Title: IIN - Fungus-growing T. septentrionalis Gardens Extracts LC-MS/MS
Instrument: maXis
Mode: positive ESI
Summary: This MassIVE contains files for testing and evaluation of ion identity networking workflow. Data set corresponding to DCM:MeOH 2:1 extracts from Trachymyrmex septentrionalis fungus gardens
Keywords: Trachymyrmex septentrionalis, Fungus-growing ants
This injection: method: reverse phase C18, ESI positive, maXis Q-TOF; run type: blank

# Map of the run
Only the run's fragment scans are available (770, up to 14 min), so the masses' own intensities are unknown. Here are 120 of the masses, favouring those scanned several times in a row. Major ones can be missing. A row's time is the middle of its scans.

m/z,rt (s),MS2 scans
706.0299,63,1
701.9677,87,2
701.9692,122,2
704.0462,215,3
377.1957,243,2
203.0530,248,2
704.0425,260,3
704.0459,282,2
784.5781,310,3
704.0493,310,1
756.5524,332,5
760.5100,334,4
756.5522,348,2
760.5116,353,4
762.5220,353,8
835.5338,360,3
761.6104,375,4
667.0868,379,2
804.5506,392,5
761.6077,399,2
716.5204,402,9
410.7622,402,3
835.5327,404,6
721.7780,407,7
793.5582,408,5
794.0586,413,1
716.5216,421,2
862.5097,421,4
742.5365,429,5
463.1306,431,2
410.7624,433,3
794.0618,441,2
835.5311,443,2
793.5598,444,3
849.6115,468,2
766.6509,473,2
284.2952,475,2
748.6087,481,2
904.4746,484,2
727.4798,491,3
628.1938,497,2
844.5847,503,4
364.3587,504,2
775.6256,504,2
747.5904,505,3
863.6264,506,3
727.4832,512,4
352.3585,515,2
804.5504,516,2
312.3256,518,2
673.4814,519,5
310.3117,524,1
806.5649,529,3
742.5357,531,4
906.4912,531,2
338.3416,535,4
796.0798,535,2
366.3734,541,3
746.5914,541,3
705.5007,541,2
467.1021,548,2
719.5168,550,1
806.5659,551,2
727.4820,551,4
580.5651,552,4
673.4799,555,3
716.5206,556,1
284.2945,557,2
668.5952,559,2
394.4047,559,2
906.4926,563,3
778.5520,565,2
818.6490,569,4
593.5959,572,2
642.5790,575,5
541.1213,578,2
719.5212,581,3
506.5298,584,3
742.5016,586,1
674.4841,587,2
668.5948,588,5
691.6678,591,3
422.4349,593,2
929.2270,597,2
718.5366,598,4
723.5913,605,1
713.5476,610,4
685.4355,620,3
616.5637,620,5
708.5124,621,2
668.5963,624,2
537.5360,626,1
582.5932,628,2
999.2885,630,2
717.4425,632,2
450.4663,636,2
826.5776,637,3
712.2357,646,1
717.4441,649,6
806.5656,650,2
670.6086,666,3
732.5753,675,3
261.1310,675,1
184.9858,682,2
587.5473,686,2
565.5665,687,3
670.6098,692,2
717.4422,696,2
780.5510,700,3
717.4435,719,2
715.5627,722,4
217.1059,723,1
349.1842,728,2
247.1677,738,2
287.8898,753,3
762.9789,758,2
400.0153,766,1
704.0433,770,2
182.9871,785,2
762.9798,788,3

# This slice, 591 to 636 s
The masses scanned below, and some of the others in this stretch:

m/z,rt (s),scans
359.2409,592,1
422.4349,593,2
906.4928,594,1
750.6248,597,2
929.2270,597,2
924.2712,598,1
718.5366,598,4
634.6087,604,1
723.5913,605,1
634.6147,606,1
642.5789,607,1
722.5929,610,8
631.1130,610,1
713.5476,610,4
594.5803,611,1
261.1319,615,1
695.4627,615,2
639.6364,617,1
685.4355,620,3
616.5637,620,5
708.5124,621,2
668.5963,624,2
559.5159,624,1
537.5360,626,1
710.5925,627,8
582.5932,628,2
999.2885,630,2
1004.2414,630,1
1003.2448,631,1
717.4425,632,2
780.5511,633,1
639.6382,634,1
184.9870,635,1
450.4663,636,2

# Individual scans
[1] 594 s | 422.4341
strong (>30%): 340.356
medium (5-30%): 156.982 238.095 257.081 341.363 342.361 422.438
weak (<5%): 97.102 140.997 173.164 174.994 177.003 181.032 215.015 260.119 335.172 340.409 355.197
Ion C28H56NO+, likely [M+H]+ of C28H55NO; structure open.
Chance of each structure for C28H55NO [M+H]+:
  N-cyclohexyldocosanamide, CCCCCCCCCCCCCCCCCCCCCC(=O)NC1CCCCC1 0.31
  not listed 0.69

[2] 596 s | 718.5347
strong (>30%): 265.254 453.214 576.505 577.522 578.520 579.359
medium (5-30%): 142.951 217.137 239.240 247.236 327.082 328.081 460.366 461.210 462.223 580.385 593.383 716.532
[M+H]+ of PE 34:1, C39H76NO8P (rule-based lipid annotation).

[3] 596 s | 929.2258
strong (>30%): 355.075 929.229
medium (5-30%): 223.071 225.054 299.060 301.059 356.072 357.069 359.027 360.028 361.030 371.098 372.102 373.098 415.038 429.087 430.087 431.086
Likely siloxane background ion.

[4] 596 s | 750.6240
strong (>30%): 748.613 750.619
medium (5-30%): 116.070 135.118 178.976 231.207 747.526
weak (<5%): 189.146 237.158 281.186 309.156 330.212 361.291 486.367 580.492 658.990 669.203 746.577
Tentative composition C45H84NO7+.

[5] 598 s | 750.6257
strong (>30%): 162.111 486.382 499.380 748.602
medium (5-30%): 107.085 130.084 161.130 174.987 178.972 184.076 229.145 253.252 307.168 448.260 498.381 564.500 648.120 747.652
Tentative composition C45H84NO7+.

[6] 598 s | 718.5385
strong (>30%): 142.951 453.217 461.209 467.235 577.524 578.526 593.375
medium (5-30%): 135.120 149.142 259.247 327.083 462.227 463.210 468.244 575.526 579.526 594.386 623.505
Level 3: PE 34:1 | C39H76NO8P | [M+H]+.

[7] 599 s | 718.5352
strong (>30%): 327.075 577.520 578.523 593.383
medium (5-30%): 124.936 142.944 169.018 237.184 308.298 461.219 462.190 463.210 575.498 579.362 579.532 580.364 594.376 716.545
phosphatidylethanolamine; PE 34:1; C39H76NO8P; [M+H]+. Sum composition; the individual chains are not resolved.

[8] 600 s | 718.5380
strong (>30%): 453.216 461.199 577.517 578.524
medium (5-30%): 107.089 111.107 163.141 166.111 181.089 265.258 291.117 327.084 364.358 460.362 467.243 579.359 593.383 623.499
[M+H]+ of PE 34:1, C39H76NO8P (rule-based lipid annotation). Sum composition; the individual chains are not resolved.

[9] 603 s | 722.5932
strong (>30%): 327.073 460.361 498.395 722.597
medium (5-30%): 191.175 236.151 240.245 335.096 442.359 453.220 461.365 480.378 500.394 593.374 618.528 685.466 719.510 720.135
Tentative composition C43H80NO7+.

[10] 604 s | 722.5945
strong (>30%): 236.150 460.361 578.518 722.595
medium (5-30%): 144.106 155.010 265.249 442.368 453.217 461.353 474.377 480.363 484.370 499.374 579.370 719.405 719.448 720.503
Tentative composition C43H80NO7+.

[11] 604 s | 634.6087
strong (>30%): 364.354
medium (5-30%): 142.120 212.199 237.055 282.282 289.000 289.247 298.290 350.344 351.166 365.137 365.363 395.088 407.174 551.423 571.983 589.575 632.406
Candidate ion formulas, none certain: C41H80NO3+, score 0.13.

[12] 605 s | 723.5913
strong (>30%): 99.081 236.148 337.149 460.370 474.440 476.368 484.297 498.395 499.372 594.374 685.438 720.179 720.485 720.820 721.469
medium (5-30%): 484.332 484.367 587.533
Small ions: 99.081 C6H11O+.

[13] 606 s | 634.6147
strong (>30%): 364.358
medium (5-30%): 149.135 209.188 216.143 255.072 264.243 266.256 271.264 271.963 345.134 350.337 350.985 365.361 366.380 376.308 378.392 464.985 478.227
Candidate ion formulas, none certain: C41H80NO3+, score 0.33.

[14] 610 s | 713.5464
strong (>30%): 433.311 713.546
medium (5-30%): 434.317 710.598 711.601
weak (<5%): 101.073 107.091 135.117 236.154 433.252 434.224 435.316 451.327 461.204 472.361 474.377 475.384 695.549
Tentative composition C46H74NaO4+.

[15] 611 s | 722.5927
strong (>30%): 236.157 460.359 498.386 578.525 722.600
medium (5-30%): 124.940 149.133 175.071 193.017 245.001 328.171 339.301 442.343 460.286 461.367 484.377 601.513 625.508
Small ions: 149.133 C11H17+.

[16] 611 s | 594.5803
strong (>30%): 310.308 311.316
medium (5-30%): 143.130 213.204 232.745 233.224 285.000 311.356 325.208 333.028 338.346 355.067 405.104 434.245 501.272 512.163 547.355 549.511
Tentative composition C38H76NO3+.

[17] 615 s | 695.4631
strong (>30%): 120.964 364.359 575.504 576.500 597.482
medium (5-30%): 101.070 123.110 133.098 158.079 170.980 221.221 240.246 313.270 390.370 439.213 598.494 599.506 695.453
Probably PA 34:2, C37H69O8P, as [M+Na]+.

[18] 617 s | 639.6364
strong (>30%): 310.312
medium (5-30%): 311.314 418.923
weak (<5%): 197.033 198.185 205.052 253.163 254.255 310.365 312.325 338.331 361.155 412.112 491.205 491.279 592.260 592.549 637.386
Candidate ion formulas, none certain: C40H83N2O3+, score 0.31.

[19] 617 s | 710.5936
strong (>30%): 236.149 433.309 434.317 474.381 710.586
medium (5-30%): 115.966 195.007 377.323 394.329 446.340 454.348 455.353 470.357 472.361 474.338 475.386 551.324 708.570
Tentative composition C42H80NO7+.

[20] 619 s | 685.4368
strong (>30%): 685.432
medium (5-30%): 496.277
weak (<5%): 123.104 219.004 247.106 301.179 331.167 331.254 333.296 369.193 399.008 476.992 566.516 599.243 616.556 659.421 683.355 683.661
Tentative composition C42H63NaO4P+. This ion alone may not settle the call.

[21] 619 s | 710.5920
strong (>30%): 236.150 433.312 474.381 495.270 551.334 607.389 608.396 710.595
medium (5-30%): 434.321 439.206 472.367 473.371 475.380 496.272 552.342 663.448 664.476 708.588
Tentative composition C42H80NO7+. Some main peaks are unassigned, so the spectrum may be mixed.

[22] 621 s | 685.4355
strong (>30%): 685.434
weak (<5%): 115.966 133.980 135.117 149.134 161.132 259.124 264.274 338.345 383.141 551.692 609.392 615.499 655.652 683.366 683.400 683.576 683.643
Ion formula C42H63NaO4P+; adduct and structure open. This ion alone may not settle the call.

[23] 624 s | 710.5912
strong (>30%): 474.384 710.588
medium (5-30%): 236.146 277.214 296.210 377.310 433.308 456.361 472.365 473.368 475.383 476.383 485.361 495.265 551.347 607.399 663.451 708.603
Tentative composition C42H80NO7+. Some main peaks are unassigned, so the spectrum may be mixed.

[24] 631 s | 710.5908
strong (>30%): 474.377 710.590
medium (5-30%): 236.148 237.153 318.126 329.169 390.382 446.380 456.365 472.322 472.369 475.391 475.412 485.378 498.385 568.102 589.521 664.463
Tentative composition C42H80NO7+.

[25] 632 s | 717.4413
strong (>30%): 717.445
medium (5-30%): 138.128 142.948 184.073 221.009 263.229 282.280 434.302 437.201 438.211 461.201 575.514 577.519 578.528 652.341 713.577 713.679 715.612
Small ions: 138.128 C9H16N+.

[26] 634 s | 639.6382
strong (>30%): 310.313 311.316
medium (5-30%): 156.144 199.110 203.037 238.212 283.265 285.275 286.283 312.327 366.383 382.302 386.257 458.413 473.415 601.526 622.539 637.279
Tentative composition C40H83N2O3+.

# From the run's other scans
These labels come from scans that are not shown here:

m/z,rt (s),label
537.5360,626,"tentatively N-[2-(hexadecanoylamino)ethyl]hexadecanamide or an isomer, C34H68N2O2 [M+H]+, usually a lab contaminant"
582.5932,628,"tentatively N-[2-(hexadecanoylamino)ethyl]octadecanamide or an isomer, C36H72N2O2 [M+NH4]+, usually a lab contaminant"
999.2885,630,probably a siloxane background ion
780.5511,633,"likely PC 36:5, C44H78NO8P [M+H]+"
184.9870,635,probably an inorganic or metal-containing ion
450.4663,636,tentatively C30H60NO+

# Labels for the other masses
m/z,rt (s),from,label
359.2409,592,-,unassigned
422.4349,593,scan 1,probably C28H55NO [M+H]+
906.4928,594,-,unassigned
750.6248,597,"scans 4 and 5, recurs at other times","tentatively C45H84NO7+ (perhaps background, or a peak's tail)"
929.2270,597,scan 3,probably a siloxane background ion
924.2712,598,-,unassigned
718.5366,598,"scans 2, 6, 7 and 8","PE 34:1, C39H76NO8P [M+H]+"
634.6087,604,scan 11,unassigned
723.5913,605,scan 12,unassigned
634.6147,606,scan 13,unassigned
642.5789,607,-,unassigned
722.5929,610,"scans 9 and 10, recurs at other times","tentatively C43H80NO7+ (perhaps background, or a peak's tail)"
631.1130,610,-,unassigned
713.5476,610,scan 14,tentatively C46H74NaO4+
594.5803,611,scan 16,tentatively C38H76NO3+
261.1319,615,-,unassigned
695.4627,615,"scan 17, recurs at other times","likely PA 34:2, C37H69O8P [M+Na]+ (perhaps background, or a peak's tail)"
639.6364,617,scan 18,unassigned
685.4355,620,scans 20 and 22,tentatively C42H63NaO4P+
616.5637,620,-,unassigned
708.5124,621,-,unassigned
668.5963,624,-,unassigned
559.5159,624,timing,"probably [M+Na]+ of the molecule that gives 537.5360 (tentatively N-[2-(hexadecanoylamino)ethyl]hexadecanamide or an isomer), usually a lab contaminant"
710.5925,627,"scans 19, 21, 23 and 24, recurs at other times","tentatively C42H80NO7+ (perhaps background, or a peak's tail)"
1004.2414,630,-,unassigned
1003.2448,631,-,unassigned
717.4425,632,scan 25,unassigned
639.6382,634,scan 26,tentatively C40H83N2O3+

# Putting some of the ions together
- At 626 s, 2 masses probably come from one molecule, tentatively N-[2-(hexadecanoylamino)ethyl]hexadecanamide or an isomer (C34H68N2O2), usually a lab contaminant: 537.5360 [M+H]+ and 559.5159 [M+Na]+.